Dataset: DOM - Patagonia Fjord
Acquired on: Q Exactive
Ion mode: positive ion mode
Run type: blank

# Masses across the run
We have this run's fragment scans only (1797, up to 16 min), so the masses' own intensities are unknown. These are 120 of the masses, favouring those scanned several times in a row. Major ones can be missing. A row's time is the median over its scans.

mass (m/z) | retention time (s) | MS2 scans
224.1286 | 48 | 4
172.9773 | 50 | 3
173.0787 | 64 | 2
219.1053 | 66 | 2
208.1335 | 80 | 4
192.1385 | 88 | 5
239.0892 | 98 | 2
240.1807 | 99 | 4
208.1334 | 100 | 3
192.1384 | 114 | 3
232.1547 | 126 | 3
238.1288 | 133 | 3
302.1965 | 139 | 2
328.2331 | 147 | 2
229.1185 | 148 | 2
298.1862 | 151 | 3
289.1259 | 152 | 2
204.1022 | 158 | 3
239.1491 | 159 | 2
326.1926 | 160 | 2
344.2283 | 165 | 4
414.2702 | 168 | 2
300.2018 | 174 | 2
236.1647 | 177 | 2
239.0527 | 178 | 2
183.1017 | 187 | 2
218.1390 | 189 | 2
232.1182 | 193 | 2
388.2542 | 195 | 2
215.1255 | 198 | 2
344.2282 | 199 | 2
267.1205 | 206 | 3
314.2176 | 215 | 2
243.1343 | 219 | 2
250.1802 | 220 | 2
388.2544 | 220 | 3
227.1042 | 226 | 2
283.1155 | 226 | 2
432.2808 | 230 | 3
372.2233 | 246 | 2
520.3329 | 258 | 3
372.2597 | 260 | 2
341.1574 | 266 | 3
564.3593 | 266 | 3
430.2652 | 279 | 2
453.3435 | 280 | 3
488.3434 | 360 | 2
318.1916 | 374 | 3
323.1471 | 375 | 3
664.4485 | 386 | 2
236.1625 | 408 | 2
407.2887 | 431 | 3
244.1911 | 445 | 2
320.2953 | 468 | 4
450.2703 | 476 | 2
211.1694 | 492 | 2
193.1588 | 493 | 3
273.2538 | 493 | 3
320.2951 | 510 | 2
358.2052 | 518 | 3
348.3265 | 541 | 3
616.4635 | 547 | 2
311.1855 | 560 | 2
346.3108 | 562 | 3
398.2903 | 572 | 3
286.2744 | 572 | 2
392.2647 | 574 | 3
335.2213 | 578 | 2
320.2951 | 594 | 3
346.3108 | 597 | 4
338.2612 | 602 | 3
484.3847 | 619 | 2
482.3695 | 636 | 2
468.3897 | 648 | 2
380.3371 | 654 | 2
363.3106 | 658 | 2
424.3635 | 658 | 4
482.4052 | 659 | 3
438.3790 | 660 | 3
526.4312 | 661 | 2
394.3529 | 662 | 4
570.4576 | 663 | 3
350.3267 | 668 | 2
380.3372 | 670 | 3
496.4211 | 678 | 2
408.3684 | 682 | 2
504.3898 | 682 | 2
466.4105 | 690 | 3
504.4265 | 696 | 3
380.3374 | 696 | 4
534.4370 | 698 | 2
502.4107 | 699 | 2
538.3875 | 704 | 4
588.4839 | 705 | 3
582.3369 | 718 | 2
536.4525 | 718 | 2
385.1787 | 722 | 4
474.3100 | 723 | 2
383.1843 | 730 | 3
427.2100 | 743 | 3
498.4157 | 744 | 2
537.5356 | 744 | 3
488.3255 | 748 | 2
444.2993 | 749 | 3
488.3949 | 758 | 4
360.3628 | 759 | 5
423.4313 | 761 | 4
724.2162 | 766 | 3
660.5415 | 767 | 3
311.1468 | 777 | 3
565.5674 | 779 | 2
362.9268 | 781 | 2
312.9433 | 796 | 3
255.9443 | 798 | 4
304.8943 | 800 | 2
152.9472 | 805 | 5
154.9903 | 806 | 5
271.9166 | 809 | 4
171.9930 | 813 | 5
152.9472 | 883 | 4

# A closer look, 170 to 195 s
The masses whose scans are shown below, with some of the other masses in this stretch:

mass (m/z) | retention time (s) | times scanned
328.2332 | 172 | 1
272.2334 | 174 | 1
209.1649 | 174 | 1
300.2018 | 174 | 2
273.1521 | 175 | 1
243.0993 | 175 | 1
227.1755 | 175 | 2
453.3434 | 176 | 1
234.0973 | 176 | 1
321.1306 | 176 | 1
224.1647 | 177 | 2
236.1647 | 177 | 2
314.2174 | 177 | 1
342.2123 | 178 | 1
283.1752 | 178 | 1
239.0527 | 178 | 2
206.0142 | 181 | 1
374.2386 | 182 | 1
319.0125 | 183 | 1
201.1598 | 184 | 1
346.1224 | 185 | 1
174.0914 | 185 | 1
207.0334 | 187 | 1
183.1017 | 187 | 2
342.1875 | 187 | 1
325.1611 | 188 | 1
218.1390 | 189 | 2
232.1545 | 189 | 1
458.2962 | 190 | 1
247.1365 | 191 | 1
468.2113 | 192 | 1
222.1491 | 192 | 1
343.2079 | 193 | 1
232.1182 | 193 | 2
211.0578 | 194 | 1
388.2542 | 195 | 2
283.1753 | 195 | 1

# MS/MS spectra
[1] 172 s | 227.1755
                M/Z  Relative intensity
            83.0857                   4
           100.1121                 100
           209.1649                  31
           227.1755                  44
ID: The ion is C12H23N2O2+. (p = 1.00).
Assigned peaks:
227.1755 precursor
209.1649 C12H21N2O+
100.1121 C6H14N+
83.0857 C6H11+

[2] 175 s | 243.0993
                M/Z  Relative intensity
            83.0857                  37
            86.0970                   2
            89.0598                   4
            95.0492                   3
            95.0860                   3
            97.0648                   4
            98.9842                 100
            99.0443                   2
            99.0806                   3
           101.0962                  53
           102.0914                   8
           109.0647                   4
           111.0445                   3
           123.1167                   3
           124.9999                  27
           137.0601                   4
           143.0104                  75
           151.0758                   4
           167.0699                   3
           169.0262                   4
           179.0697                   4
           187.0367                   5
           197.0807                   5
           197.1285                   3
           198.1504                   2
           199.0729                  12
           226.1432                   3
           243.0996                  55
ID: Tentatively 2-butoxyethyl 2-hydroxyethyl hydrogen phosphate, CCCCOCCOP(=O)(O)OCCO (C8H19O6P, [M+H]+). (p = 0.63). Likely class: Organic phosphoric acids and derivatives.
Candidates for C8H19O6P [M+H]+, with the chance of each:
2-butoxyethyl 2-hydroxyethyl hydrogen phosphate, CCCCOCCOP(=O)(O)OCCO 0.63
none of these 0.37
Assigned peaks:
243.0996 precursor
199.0729 C6H16O5P+
187.0367 C4H12O6P+
143.0104 C2H8O5P+
124.9999 C2H6O4P+
101.0962 C6H13O+
98.9842 H4O4P+
97.0648 C6H9O+
83.0857 C6H11+

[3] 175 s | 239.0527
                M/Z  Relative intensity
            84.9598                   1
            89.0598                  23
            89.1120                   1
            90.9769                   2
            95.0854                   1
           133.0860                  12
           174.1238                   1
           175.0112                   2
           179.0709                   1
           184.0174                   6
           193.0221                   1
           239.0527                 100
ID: Likely formula C9H12O6 ([M+Na]+, ion C9H12NaO6+). Another ion of the same compound would help confirm this. (p = 0.92).
Assigned peaks:
239.0527 precursor
89.0598 C4H9O2+

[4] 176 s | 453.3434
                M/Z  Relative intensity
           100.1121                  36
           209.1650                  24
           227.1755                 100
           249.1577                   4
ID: The ion is C24H45N4O4+. (p = 0.91).
Assigned peaks:
227.1755 C12H23N2O2+
209.1650 C12H21N2O+
100.1121 C6H14N+

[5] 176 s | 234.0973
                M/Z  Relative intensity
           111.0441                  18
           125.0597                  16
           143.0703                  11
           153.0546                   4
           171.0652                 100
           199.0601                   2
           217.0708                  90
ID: Comes out with scan 3, and the two masses fit one molecule, C9H12O6, as [M+Na]+ there and [M+NH4]+ here. So this ion is probably C9H16NO6+.
Assigned peaks:
217.0708 C9H13O6+
171.0652 C8H11O4+
153.0546 C8H9O3+
143.0703 C7H11O3+
125.0597 C7H9O2+
111.0441 C6H7O2+

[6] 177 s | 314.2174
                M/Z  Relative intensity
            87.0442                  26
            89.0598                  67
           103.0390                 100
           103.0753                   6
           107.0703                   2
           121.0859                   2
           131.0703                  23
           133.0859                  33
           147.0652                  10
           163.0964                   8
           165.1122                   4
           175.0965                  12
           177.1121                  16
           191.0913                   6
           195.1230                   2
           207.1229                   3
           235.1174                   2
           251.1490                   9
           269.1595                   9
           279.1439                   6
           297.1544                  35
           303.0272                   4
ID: Ion formula probably C13H32NO7+. (p = 0.59).
Assigned peaks:
269.1595 C11H25O7+
251.1490 C11H23O6+
163.0964 C7H15O4+
147.0652 C6H11O4+
133.0859 C6H13O3+
131.0703 C6H11O3+
103.0753 C5H11O2+
103.0390 C4H7O3+
89.0598 C4H9O2+
87.0442 C4H7O2+

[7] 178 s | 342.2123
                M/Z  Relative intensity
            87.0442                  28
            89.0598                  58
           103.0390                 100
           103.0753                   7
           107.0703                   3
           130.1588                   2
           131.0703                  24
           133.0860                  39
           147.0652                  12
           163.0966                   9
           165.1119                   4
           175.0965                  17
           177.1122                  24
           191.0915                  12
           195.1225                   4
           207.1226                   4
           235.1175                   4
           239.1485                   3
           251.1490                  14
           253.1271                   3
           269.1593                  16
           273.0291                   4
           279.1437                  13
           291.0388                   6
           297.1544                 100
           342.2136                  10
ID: Tentatively CCOC(=O)COCCOCCOCCOCCOCCO or a related isomer (C14H28O8, [M+NH4]+). (p = 0.51).
Candidates for C14H28O8 [M+NH4]+, with the chance of each:
CCOC(=O)COCCOCCOCCOCCOCCO 0.42
none of these 0.58
Assigned peaks:
342.2136 precursor
297.1544 C12H25O8+
279.1437 C12H23O7+
269.1593 C11H25O7+
251.1490 C11H23O6+
177.1122 C8H17O4+
175.0965 C8H15O4+
163.0966 C7H15O4+
147.0652 C6H11O4+
133.0860 C6H13O3+
131.0703 C6H11O3+
103.0753 C5H11O2+
103.0390 C4H7O3+
89.0598 C4H9O2+
87.0442 C4H7O2+

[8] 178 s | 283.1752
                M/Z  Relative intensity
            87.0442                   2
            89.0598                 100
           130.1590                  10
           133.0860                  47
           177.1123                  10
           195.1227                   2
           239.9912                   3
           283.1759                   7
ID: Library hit: Hexaethylene glycol; C12H26O7; [M+H]+; C(COCCOCCOCCOCCO)OCCO. Belongs to Organooxygen compounds.
Assigned peaks:
283.1759 precursor
195.1227 C8H19O5+ (*OCCOCCOCCOCCO)
177.1123 C8H17O4+ (*CCOCCOCCOCCO)
133.0860 C6H13O3+ (*CCOCCOCCO)
89.0598 C4H9O2+ (*CCOCCO)
87.0442 C4H7O2+

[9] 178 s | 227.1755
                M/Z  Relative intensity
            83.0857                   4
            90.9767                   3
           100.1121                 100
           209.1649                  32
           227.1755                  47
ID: The ion is C12H23N2O2+. (p = 1.00).
Assigned peaks:
227.1755 precursor
209.1649 C12H21N2O+
100.1121 C6H14N+
83.0857 C6H11+

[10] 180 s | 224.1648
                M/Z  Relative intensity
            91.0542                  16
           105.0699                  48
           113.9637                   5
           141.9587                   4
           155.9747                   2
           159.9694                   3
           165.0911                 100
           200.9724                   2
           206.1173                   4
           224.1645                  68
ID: The ion is C13H22NO2+. (p = 1.00).
Assigned peaks:
224.1645 precursor
165.0911 C10H13O2+
105.0699 C8H9+
91.0542 C7H7+

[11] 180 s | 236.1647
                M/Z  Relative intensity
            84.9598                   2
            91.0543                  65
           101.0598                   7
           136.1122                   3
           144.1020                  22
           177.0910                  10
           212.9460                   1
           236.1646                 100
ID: Likely formula C14H22NO2 ([M]+, ion C14H22NO2+). (p = 0.71).
Candidates for C14H22NO2 [M]+, with the chance of each:
C[N+](C)(CCCCC(=O)O)Cc1ccccc1 (in silico) 0.17
none of these 0.83
Assigned peaks:
236.1646 precursor
177.0910 C11H13O2+
144.1020 C7H14NO2+
136.1122 C9H14N+
101.0598 C5H9O2+
91.0543 C7H7+

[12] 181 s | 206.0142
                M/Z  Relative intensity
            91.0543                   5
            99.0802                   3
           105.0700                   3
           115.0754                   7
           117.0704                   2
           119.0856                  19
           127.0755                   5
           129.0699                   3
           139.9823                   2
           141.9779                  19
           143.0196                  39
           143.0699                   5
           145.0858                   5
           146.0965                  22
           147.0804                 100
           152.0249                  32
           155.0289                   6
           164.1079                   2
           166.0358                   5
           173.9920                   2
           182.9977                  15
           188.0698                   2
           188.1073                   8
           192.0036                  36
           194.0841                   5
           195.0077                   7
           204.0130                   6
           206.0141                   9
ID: No formula scored well. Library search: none.

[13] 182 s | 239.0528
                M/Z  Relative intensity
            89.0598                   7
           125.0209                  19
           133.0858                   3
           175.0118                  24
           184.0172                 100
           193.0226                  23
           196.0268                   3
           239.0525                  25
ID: Ion formula probably C9H12NaO6+. Another ion of the same compound would help confirm this. Much of the strong signal is not assigned to this ion.

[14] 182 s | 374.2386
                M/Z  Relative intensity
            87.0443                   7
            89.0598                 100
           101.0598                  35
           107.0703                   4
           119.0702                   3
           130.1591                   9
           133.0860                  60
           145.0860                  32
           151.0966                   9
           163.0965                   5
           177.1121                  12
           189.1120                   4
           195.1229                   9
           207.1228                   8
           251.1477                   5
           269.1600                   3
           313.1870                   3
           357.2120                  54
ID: Tentatively 1,3-bis[2-[2-(2-hydroxyethoxy)ethoxy]ethoxy]propan-2-ol, OCCOCCOCCOCC(O)COCCOCCOCCO or a related isomer (C15H32O9, [M+NH4]+). (p = 0.50). Likely class: Glycerolipids.
Candidates for C15H32O9 [M+NH4]+, with the chance of each:
1,3-bis[2-[2-(2-hydroxyethoxy)ethoxy]ethoxy]propan-2-ol, OCCOCCOCCOCC(O)COCCOCCOCCO 0.32
OCCOCCOCC(COCCOCCO)OCCOCCO 0.07
OCCOCCOCCOCCOCCOCCOCC(O)CO 0.04
none of these 0.57
Assigned peaks:
357.2120 C15H33O9+
195.1229 C8H19O5+
177.1121 C8H17O4+
163.0965 C7H15O4+
151.0966 C6H15O4+
145.0860 C7H13O3+
133.0860 C6H13O3+
101.0598 C5H9O2+
89.0598 C4H9O2+
87.0443 C4H7O2+

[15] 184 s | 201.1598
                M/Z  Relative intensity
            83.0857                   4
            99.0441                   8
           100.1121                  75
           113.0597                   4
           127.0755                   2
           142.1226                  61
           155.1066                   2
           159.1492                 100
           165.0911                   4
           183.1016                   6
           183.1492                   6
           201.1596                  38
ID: Level 2: N,n'-diacetyl-1,6-diaminohexane | C10H20N2O2 | [M+H]+ | CC(=O)NCCCCCCNC(C)=O. (Organic acids and derivatives > Carboxylic acids and derivatives).
Assigned peaks:
201.1596 precursor
183.1492 C10H19N2O+
159.1492 C8H19N2O+
142.1226 C8H16NO+ (*CCCCCCNC(C)=O)
100.1121 C6H14N+
83.0857 C6H11+

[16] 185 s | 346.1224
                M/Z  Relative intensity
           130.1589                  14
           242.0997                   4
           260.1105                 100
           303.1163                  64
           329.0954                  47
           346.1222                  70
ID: Level 4: C17H19N3O3S | [M+H]+.
Assigned peaks:
346.1222 precursor
329.0954 C17H17N2O3S+
303.1163 C16H19N2O2S+
260.1105 C15H18NOS+

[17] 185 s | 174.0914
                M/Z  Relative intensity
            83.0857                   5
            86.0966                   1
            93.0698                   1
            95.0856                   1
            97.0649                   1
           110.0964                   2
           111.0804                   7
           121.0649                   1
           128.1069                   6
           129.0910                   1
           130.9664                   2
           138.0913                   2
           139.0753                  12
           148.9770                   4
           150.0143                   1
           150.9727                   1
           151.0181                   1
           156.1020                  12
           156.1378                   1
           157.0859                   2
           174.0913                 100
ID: Ion formula probably C11H12NO+. A better scan would help confirm this.

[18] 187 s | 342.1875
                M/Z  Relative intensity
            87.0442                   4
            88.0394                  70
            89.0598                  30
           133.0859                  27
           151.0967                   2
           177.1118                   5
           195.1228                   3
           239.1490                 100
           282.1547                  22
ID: Ion formula probably C12H28N3O8+. (p = 0.69).
Assigned peaks:
282.1547 C11H24NO7+
239.1490 C10H23O6+
177.1118 C8H17O4+
133.0859 C6H13O3+
89.0598 C4H9O2+
88.0394 C3H6NO2+

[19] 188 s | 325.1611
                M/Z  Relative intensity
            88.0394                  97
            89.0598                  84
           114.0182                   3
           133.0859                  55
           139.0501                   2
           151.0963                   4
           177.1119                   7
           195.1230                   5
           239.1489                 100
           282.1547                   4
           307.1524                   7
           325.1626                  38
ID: Best formula C12H24N2O8 as [M+H]+; not identified further.
Assigned peaks:
325.1626 precursor
239.1489 C10H23O6+
195.1230 C8H19O5+
177.1119 C8H17O4+
133.0859 C6H13O3+
89.0598 C4H9O2+
88.0394 C3H6NO2+

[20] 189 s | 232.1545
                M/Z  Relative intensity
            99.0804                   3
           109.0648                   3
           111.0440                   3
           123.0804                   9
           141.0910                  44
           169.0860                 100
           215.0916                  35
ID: The ion is C11H22NO4+. (p = 0.99).
Assigned peaks:
169.0860 C9H13O3+
141.0910 C8H13O2+
123.0804 C8H11O+

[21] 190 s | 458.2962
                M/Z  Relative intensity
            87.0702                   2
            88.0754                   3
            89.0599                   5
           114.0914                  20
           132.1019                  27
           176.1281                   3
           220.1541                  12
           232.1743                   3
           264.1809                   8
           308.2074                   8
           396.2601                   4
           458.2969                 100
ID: Likely formula C20H43NO10 ([M+H]+, ion C20H44NO10+). (p = 0.76).
Candidates for C20H43NO10 [M+H]+, with the chance of each:
OCCOCCOCCOCCNCCOCCOCCOCCOCCOCCO 0.26
OCCOCCOCCOCCN(CCOCCOCCO)CCOCCOCCO (in silico) 0.03
OCCOCCOCCOCCN(CCOCCO)CCOCCOCCOCCO (in silico) 0.03
none of these 0.68
Assigned peaks:
458.2969 precursor
396.2601 C18H38NO8+
308.2074 C14H30NO6+
264.1809 C12H26NO5+
220.1541 C10H22NO4+
176.1281 C8H18NO3+
132.1019 C6H14NO2+
114.0914 C6H12NO+
89.0599 C4H9O2+
88.0754 C4H10NO+

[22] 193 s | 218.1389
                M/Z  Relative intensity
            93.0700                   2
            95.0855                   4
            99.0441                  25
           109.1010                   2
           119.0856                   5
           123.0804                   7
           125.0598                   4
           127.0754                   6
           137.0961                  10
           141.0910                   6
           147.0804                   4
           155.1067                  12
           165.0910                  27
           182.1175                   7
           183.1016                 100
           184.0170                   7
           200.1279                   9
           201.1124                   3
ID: The ion is C10H20NO4+. (p = 1.00).
Assigned peaks:
200.1279 C10H18NO3+
183.1016 C10H15O3+
182.1175 C10H16NO2+
165.0910 C10H13O2+
155.1067 C9H15O2+
141.0910 C8H13O2+
137.0961 C9H13O+
127.0754 C7H11O2+
125.0598 C7H9O2+
123.0804 C8H11O+
119.0856 C9H11+
99.0441 C5H7O2+
95.0855 C7H11+

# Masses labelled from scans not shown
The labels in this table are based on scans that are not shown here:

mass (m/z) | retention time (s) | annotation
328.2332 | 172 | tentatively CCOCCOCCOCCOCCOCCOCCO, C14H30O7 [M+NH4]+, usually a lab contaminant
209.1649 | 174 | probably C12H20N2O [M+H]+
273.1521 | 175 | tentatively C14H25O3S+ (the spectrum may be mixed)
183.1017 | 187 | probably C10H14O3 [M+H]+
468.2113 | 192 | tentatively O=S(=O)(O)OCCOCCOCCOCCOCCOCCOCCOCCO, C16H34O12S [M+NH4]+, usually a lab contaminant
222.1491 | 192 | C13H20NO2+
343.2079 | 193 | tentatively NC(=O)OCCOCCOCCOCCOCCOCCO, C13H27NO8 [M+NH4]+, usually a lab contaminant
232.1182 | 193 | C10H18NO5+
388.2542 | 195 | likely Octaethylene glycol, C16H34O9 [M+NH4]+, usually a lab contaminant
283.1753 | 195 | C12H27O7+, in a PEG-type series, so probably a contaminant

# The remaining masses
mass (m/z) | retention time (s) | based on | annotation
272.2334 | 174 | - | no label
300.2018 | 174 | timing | probably [M+NH4]+ of the molecule that gives 283.1752 (putatively Hexaethylene glycol), usually a lab contaminant
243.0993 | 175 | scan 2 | tentatively 2-butoxyethyl 2-hydroxyethyl hydrogen phosphate, C8H19O6P [M+H]+, usually a lab contaminant
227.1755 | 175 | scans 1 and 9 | C12H23N2O2+
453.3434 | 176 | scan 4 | C24H45N4O4+
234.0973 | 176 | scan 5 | probably C9H12O6 [M+NH4]+
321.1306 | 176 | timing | probably [M+K]+ of the molecule that gives 283.1752 (putatively Hexaethylene glycol), usually a lab contaminant
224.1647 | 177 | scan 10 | C13H22NO2+
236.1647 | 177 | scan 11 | probably C14H22NO2 [M]+
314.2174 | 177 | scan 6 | tentatively C13H32NO7+, in a PEG-type series, so probably a contaminant
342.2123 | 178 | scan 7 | tentatively CCOC(=O)COCCOCCOCCOCCOCCO or an isomer, C14H28O8 [M+NH4]+, usually a lab contaminant
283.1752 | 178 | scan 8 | putatively Hexaethylene glycol, C12H26O7 [M+H]+, usually a lab contaminant
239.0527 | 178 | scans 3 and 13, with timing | probably [M+Na]+ of the molecule that gives 234.0973 (C9H12O6)
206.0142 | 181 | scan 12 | no label
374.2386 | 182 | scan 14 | tentatively 1,3-bis[2-[2-(2-hydroxyethoxy)ethoxy]ethoxy]propan-2-ol or an isomer, C15H32O9 [M+NH4]+, usually a lab contaminant
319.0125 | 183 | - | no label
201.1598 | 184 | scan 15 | putatively N,n'-diacetyl-1,6-diaminohexane, C10H20N2O2 [M+H]+
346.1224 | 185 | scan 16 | probably C17H19N3O3S [M+H]+
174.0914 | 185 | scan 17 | tentatively C11H12NO+
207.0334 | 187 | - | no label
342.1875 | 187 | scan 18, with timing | probably [M+NH4]+ of the molecule that gives 325.1611 (C12H24N2O8)
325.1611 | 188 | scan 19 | probably C12H24N2O8 [M+H]+
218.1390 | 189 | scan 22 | C10H20NO4+
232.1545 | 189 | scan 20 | C11H22NO4+
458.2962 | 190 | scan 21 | probably C20H43NO10 [M+H]+
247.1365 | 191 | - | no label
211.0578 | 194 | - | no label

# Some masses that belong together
- At 176 s, 2 masses probably come from one molecule, C9H12O6: 234.0973 [M+NH4]+ and 239.0527 [M+Na]+.
- At 178 s, 3 masses probably come from one molecule, putatively Hexaethylene glycol (C12H26O7), usually a lab contaminant: 283.1752 [M+H]+, 300.2018 [M+NH4]+ and 321.1306 [M+K]+.
- At 188 s, 2 masses probably come from one molecule, C12H24N2O8: 325.1611 [M+H]+ and 342.1875 [M+NH4]+.